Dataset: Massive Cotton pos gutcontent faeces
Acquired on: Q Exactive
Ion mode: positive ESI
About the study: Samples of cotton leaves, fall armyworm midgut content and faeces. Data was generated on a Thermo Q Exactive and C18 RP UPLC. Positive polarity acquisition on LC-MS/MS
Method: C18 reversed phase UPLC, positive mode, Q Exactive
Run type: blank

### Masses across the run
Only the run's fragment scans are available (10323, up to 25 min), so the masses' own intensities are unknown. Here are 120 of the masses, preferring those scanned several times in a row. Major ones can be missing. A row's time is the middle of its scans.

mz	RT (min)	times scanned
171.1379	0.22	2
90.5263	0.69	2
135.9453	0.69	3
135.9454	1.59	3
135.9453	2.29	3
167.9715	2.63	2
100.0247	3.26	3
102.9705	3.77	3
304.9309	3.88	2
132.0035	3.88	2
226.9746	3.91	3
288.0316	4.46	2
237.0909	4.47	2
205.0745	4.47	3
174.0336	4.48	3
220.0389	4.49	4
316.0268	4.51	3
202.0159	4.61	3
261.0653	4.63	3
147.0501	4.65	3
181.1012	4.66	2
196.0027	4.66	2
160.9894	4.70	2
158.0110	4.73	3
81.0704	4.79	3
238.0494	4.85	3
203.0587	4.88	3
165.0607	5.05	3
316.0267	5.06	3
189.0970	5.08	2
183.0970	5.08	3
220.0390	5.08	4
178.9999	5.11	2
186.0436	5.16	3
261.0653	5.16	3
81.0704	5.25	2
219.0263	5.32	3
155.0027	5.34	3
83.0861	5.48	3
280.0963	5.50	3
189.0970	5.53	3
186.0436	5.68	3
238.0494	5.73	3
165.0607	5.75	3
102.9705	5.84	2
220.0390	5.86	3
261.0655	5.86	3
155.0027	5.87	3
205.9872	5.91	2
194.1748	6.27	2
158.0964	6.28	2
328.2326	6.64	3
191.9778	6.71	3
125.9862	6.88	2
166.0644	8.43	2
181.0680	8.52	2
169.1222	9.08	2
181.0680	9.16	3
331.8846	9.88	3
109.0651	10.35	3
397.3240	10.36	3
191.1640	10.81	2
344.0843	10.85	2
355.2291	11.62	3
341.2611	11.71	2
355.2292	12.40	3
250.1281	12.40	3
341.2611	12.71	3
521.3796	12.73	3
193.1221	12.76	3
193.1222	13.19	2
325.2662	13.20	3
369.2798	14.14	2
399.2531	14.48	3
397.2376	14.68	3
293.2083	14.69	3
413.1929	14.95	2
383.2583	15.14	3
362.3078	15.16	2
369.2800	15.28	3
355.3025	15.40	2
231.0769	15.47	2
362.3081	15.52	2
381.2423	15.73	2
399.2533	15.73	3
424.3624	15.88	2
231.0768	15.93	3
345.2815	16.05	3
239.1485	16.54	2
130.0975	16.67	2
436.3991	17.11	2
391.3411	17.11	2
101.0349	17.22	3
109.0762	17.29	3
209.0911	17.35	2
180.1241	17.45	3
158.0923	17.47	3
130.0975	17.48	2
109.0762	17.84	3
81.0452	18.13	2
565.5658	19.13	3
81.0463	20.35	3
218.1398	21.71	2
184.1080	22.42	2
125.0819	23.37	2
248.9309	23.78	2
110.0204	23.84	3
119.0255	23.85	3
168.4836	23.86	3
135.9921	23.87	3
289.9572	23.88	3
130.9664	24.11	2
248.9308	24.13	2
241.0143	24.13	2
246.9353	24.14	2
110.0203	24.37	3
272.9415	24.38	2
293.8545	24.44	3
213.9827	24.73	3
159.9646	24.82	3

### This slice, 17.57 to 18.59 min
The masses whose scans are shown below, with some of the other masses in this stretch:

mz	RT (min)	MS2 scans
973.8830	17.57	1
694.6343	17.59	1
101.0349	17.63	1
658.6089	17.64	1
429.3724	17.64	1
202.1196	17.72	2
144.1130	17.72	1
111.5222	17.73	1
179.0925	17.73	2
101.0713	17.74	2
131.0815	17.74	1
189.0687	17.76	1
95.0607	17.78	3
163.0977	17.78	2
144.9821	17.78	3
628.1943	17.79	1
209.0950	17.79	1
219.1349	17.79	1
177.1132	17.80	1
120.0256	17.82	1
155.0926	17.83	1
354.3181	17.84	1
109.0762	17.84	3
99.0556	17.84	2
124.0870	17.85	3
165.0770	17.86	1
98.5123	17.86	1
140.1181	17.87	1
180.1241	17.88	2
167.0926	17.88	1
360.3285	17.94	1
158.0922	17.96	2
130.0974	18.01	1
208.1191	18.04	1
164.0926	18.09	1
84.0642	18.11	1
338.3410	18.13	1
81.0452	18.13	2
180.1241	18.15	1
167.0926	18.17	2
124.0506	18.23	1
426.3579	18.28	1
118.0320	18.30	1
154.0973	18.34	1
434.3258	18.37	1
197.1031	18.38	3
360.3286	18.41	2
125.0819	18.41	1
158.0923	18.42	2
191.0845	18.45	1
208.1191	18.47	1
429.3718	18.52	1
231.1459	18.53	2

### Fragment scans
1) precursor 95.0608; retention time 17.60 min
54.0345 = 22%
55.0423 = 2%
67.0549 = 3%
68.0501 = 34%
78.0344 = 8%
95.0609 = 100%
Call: The ion is C5H7N2+. (p = 1.00).
Assigned peaks:
  95.0609 C5H7N2+ (precursor)
  78.0344 C5H4N+ (loss of NH3)
  68.0501 C4H6N+ (loss of HCN)
  54.0345 C3H4N+ (loss of C2H3N)

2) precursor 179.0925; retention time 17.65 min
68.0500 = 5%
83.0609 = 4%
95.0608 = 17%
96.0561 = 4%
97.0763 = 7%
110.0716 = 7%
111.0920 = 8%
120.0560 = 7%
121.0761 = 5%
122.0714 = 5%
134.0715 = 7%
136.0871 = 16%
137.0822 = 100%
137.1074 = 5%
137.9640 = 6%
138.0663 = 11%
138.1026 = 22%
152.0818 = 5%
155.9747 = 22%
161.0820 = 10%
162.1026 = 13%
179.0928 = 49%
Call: The ion is C8H11N4O+. (p = 0.96).
Assigned peaks:
  179.0928 C8H11N4O+ (precursor)
  161.0820 C8H9N4+ (loss of H2O)
  152.0818 C7H10N3O+ (loss of HCN)
  138.0663 C6H8N3O+ (loss of C2H3N)
  137.0822 C6H9N4+ (loss of C2H2O)
  136.0871 C7H10N3+ (loss of HNCO)
  134.0715 C7H8N3+ (loss of CH3NO)
  122.0714 C6H8N3+ (loss of C2H3NO)
  121.0761 C7H9N2+ (loss of CH2N2O)
  120.0560 C6H6N3+ (loss of C2H5NO)
  111.0920 C6H11N2+ (loss of C2N2O)
  110.0716 C5H8N3+ (loss of C3H3NO)
  97.0763 C5H9N2+ (loss of C3H2N2O)
  96.0561 C4H6N3+ (loss of C4H5NO)
  95.0608 C5H7N2+ (loss of C3H4N2O)
  83.0609 C4H7N2+ (loss of C4H4N2O)
  68.0500 C4H6N+ (loss of C4H5N3O)

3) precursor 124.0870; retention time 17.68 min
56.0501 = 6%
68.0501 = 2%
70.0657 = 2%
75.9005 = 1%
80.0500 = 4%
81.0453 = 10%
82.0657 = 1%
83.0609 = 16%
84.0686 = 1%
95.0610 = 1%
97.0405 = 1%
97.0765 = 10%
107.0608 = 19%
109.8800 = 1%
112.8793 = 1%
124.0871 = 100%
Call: The ion is C6H10N3+. (p = 1.00).
Assigned peaks:
  124.0871 C6H10N3+ (precursor)
  107.0608 C6H7N2+ (loss of NH3)
  97.0765 C5H9N2+ (loss of HCN)
  95.0610 C5H7N2+ (loss of CH3N)
  83.0609 C4H7N2+ (loss of C2H3N)
  82.0657 C5H8N+ (loss of CH2N2)
  81.0453 C4H5N2+ (loss of C2H5N)
  80.0500 C5H6N+ (loss of CH4N2)
  70.0657 C4H8N+ (loss of C2H2N2)
  68.0501 C4H6N+ (loss of C2H4N2)
  56.0501 C3H6N+ (loss of C3H4N2)

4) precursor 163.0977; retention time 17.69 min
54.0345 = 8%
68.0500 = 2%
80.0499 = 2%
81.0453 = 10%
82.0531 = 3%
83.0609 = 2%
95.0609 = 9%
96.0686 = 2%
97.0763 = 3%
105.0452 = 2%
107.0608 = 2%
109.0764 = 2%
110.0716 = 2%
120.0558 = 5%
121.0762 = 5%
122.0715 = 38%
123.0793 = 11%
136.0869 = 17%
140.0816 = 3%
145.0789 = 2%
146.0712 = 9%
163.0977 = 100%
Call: The ion is C8H11N4+. (p = 1.00).
Assigned peaks:
  163.0977 C8H11N4+ (precursor)
  146.0712 C8H8N3+ (loss of NH3)
  136.0869 C7H10N3+ (loss of HCN)
  123.0793 C6H9N3+•
  122.0715 C6H8N3+ (loss of C2H3N)
  121.0762 C7H9N2+ (loss of CH2N2)
  120.0558 C6H6N3+ (loss of C2H5N)
  110.0716 C5H8N3+ (loss of C3H3N)
  109.0764 C6H9N2+ (loss of C2H2N2)
  107.0608 C6H7N2+ (loss of C2H4N2)
  105.0452 C6H5N2+ (loss of C2H6N2)
  97.0763 C5H9N2+ (loss of C3H2N2)
  95.0609 C5H7N2+ (loss of C3H4N2)
  83.0609 C4H7N2+ (loss of C4H4N2)
  81.0453 C4H5N2+ (loss of C4H6N2)
  80.0499 C5H6N+ (loss of C3H5N3)
  68.0500 C4H6N+ (loss of C4H5N3)
  54.0345 C3H4N+ (loss of C5H7N3)

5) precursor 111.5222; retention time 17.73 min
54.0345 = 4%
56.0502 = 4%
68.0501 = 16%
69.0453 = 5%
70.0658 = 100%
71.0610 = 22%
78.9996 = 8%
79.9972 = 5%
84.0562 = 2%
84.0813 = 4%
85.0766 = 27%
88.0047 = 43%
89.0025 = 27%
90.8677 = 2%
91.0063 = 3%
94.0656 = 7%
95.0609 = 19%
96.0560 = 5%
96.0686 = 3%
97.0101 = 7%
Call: Formula: undetermined. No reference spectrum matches.

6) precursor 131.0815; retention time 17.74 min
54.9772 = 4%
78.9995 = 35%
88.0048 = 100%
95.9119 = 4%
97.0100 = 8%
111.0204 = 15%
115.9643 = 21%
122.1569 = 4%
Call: Ion formula probably C5H11N2O2+. This ion alone may not settle the call. Some main peaks are unassigned, so the spectrum may be mixed.

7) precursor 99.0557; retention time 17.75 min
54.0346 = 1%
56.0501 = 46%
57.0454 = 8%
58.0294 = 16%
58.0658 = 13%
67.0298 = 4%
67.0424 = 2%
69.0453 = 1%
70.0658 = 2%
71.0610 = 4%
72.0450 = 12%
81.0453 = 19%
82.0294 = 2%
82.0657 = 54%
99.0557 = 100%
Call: The ion is C4H7N2O+. (p = 0.99).
Assigned peaks:
  99.0557 C4H7N2O+ (precursor)
  82.0294 C4H4NO+ (loss of NH3)
  81.0453 C4H5N2+ (loss of H2O)
  72.0450 C3H6NO+ (loss of HCN)
  71.0610 C3H7N2+ (loss of CO)
  67.0298 C3H3N2+ (loss of CH4O)
  58.0294 C2H4NO+ (loss of C2H3N)
  57.0454 C2H5N2+ (loss of C2H2O)
  56.0501 C3H6N+ (loss of HNCO)

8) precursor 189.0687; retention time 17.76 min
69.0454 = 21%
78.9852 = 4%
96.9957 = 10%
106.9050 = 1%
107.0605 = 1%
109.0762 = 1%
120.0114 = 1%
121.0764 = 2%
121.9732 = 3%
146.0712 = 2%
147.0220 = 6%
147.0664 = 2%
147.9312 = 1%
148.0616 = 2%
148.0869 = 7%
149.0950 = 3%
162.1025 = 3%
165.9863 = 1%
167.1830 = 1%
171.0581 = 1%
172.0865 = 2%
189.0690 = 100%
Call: Precursor loses C3H6 to 147.0220. Low-mass fragments fit 109.0762 C6H9N2+, 69.0454 C3H5N2+. Formula: undetermined. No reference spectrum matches.

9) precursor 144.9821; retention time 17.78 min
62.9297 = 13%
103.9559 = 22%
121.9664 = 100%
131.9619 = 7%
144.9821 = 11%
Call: Likely inorganic or metal-containing ion. (p = 0.80)

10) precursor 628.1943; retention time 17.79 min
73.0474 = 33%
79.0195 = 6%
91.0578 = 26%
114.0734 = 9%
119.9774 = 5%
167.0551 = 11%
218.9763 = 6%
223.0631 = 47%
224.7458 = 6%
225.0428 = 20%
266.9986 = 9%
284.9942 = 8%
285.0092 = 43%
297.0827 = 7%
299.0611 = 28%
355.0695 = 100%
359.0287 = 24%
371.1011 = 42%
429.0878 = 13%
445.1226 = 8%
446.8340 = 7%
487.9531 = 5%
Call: Likely siloxane background ion. (p = 0.95)

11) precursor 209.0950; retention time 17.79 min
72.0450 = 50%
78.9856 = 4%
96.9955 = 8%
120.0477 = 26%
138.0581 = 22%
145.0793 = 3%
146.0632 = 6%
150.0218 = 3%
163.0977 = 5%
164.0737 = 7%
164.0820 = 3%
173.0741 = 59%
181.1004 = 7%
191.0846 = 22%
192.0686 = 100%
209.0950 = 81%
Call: Ion formula probably C7H17N2O3S+. This spectrum alone may not be enough to confirm it. (p = 0.84).
Assigned peaks:
  209.0950 C7H17N2O3S+ (precursor)
  192.0686 C7H14NO3S+ (loss of NH3)
  191.0846 C7H15N2O2S+ (loss of H2O)
  181.1004 C6H17N2O2S+ (loss of CO)
  173.0741 C7H13N2OS+ (loss of 2 H2O)
  164.0737 C6H14NO2S+ (loss of CH3NO)
  146.0632 C6H12NOS+ (loss of CH5NO2)
  138.0581 C4H12NO2S+ (loss of C3H5NO)
  120.0477 C4H10NOS+ (loss of C3H7NO2)
  96.9955 CH5O3S+ (loss of C6H12N2)
  78.9856 CH3O2S+ (loss of C6H14N2O)
  72.0450 C3H6NO+ (loss of C4H11NO2S)

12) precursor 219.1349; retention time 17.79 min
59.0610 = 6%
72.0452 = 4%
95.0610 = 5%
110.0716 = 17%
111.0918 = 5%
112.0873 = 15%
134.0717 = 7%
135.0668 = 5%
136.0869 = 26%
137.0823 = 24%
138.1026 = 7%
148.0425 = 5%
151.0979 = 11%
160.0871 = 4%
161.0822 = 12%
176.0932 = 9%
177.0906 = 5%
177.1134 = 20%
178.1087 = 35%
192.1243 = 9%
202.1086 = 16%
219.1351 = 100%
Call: Ion formula probably C10H15N6+. (p = 0.74).
Assigned peaks:
  219.1351 C10H15N6+ (precursor)
  202.1086 C10H12N5+ (loss of NH3)
  192.1243 C9H14N5+ (loss of HCN)
  178.1087 C8H12N5+ (loss of C2H3N)
  176.0932 C8H10N5+ (loss of C2H5N)
  161.0822 C8H9N4+ (loss of C2H6N2)
  160.0871 C9H10N3+ (loss of CH5N3)
  151.0979 C7H11N4+ (loss of C3H4N2)
  138.1026 C7H12N3+ (loss of C3H3N3)
  137.0823 C6H9N4+ (loss of C4H6N2)
  136.0869 C7H10N3+ (loss of C3H5N3)
  135.0668 C6H7N4+ (loss of C4H8N2)
  134.0717 C7H8N3+ (loss of C3H7N3)
  112.0873 C5H10N3+ (loss of C5H5N3)
  111.0918 C6H11N2+ (loss of C4H4N4)
  110.0716 C5H8N3+ (loss of C5H7N3)
  95.0610 C5H7N2+ (loss of C5H8N4)
  59.0610 C2H7N2+ (loss of C8H8N4)

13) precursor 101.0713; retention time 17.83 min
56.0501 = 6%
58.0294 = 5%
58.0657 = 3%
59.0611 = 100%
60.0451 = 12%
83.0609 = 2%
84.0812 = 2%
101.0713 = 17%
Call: C4H9N2O+; most likely C4H8N2O as [M+H]+. No structure assigned. (p = 0.81).
Assigned peaks:
  101.0713 C4H9N2O+ (precursor)
  60.0451 C2H6NO+ (loss of C2H3N)
  59.0611 C2H7N2+ (loss of C2H2O)
  58.0294 C2H4NO+ (loss of C2H5N)
  56.0501 C3H6N+ (loss of CH3NO)
Candidates for C4H8N2O [M+H]+, with the chance of each:
  N-(1-aminoethylidene)acetamide, CC(=O)N=C(C)N: 0.20
  N-(methyliminomethyl)acetamide, CN=CNC(C)=O: 0.05
  not listed: 0.75

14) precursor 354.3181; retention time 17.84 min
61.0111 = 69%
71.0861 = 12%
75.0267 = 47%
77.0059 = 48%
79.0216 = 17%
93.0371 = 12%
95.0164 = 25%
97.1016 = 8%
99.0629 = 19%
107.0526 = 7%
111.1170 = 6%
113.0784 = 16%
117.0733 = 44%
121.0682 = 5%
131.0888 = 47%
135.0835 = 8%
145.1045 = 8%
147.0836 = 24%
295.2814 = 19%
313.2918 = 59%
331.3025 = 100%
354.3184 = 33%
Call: Low-mass fragments fit 111.1170 C8H15+, 97.1016 C7H13+, 71.0861 C5H11+. Formula: undetermined. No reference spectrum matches.

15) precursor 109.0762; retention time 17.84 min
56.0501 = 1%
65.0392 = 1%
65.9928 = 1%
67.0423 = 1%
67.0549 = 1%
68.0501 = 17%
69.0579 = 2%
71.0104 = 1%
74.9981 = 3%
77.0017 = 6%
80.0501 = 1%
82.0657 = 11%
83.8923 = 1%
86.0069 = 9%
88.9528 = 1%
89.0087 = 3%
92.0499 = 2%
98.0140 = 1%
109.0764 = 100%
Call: Ion formula probably C6H9N2+. This ion alone may not settle the call. (p = 0.61).
Assigned peaks:
  109.0764 C6H9N2+ (precursor)
  92.0499 C6H6N+ (loss of NH3)
  82.0657 C5H8N+ (loss of HCN)
  68.0501 C4H6N+ (loss of C2H3N)
  67.0549 C5H7+ (loss of CH2N2)
  65.0392 C5H5+ (loss of CH4N2)
  56.0501 C3H6N+ (loss of C3H3N)

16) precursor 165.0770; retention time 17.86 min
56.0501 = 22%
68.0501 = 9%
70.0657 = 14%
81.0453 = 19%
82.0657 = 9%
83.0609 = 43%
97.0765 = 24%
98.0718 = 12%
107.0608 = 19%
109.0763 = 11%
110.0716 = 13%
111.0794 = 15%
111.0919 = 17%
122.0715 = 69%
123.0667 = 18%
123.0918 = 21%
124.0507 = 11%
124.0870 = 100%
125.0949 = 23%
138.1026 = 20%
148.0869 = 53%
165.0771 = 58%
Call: C7H9N4O+; most likely C7H8N4O as [M+H]+. No structure assigned. (p = 0.79).
Assigned peaks:
  165.0771 C7H9N4O+ (precursor)
  124.0507 C5H6N3O+ (loss of C2H3N)
  123.0667 C5H7N4+ (loss of C2H2O)
  122.0715 C6H8N3+ (loss of HNCO)
  110.0716 C5H8N3+ (loss of C2HNO)
  109.0763 C6H9N2+ (loss of CN2O)
  107.0608 C6H7N2+ (loss of CH2N2O)
  98.0718 C4H8N3+ (loss of C3HNO)
  97.0765 C5H9N2+ (loss of C2N2O)
  83.0609 C4H7N2+ (loss of C3H2N2O)
  82.0657 C5H8N+ (loss of C2HN3O)
  81.0453 C4H5N2+ (loss of C3H4N2O)
  70.0657 C4H8N+ (loss of C3HN3O)
  68.0501 C4H6N+ (loss of C3H3N3O)
  56.0501 C3H6N+ (loss of C4H3N3O)

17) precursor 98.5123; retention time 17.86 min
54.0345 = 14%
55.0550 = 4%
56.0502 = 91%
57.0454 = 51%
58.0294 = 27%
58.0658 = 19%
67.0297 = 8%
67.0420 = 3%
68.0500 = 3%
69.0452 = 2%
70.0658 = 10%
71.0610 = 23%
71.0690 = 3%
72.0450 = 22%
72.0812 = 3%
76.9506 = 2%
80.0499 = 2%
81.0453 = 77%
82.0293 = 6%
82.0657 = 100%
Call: Formula: undetermined. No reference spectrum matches.

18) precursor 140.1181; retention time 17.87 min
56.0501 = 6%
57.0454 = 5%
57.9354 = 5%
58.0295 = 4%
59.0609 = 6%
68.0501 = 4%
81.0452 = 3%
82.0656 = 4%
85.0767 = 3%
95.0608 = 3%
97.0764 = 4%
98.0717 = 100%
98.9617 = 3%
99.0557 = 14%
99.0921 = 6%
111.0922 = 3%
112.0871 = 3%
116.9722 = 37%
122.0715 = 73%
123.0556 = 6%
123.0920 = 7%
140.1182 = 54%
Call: The ion is C7H14N3+.

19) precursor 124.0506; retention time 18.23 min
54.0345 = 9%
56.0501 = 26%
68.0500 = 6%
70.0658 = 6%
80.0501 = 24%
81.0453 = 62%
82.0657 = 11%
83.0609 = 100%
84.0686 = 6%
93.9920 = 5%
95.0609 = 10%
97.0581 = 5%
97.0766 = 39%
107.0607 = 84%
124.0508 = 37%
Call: C5H6N3O+; most likely C5H5N3O as [M+H]+. No structure assigned.

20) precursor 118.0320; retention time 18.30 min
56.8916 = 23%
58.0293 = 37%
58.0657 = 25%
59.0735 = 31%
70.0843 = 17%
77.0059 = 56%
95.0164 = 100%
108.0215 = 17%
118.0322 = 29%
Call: Low-mass fragments fit 58.0657 C3H8N+, 58.0293 C2H4NO+. Formula: undetermined. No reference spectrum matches.

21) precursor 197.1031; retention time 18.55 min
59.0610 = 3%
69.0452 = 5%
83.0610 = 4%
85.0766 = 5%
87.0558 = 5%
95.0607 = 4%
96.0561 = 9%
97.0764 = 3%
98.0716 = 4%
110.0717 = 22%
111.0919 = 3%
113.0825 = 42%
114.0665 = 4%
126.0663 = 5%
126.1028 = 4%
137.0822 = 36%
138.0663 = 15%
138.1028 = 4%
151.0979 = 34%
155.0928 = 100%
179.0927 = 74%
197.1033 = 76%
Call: C8H13N4O2+; most likely C8H12N4O2 as [M+H]+. No structure assigned. (p = 0.88).
Assigned peaks:
  197.1033 C8H13N4O2+ (precursor)
  179.0927 C8H11N4O+ (loss of H2O)
  155.0928 C6H11N4O+ (loss of C2H2O)
  151.0979 C7H11N4+ (loss of CH2O2)
  138.1028 C7H12N3+ (loss of CHNO2)
  138.0663 C6H8N3O+ (loss of C2H5NO)
  137.0822 C6H9N4+ (loss of C2H4O2)
  126.0663 C5H8N3O+ (loss of C3H5NO)
  114.0665 C4H8N3O+ (loss of C4H5NO)
  113.0825 C4H9N4+ (loss of C4H4O2)
  110.0717 C5H8N3+ (loss of C3H5NO2)
  96.0561 C4H6N3+ (loss of C4H7NO2)
  87.0558 C3H7N2O+ (loss of C5H6N2O)
  85.0766 C4H9N2+ (loss of C4H4N2O2)
  83.0610 C4H7N2+ (loss of C4H6N2O2)
  69.0452 C3H5N2+ (loss of C5H8N2O2)

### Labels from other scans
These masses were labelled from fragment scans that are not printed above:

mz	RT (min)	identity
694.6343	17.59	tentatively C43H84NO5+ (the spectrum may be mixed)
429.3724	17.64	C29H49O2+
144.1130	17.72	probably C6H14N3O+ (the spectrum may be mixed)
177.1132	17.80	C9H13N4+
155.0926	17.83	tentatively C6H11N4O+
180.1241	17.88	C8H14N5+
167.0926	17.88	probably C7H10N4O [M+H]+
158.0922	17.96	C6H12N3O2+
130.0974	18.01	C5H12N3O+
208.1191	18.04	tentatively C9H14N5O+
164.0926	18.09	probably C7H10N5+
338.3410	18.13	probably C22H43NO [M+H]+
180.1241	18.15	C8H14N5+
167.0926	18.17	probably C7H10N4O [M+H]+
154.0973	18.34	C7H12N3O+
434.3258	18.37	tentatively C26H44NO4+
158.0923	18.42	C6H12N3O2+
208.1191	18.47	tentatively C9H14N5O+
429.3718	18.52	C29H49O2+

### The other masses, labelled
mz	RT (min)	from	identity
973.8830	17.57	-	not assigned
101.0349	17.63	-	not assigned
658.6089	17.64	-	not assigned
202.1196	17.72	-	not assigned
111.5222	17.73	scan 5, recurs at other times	not assigned (perhaps background, or a peak's tail)
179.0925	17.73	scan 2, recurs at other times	C8H11N4O+ (perhaps background, or a peak's tail)
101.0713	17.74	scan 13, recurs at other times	probably C4H8N2O [M+H]+ (perhaps background, or a peak's tail)
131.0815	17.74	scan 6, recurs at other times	tentatively C5H11N2O2+ (the spectrum may be mixed) (perhaps background, or a peak's tail)
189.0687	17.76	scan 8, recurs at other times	not assigned (perhaps background, or a peak's tail)
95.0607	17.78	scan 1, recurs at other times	C5H7N2+ (perhaps background, or a peak's tail)
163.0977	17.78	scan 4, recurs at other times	C8H11N4+ (perhaps background, or a peak's tail)
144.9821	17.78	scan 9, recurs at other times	probably an inorganic or metal-containing ion (perhaps background, or a peak's tail)
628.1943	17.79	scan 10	probably a siloxane background ion
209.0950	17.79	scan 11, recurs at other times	tentatively C7H17N2O3S+ (perhaps background, or a peak's tail)
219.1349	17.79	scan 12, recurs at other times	tentatively C10H15N6+ (perhaps background, or a peak's tail)
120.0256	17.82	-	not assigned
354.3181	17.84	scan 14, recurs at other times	not assigned (perhaps background, or a peak's tail)
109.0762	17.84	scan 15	tentatively C6H9N2+
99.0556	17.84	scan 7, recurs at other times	C4H7N2O+ (perhaps background, or a peak's tail)
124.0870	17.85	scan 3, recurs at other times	C6H10N3+ (perhaps background, or a peak's tail)
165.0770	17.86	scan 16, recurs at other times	probably C7H8N4O [M+H]+ (perhaps background, or a peak's tail)
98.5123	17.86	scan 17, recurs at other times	not assigned (perhaps background, or a peak's tail)
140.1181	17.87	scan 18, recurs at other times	probably C7H14N3+ (perhaps background, or a peak's tail)
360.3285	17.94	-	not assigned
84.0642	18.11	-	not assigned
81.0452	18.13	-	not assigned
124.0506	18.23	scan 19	probably C5H5N3O [M+H]+
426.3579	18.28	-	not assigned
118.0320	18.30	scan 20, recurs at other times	not assigned (perhaps background, or a peak's tail)
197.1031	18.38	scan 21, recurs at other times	probably C8H12N4O2 [M+H]+ (perhaps background, or a peak's tail)
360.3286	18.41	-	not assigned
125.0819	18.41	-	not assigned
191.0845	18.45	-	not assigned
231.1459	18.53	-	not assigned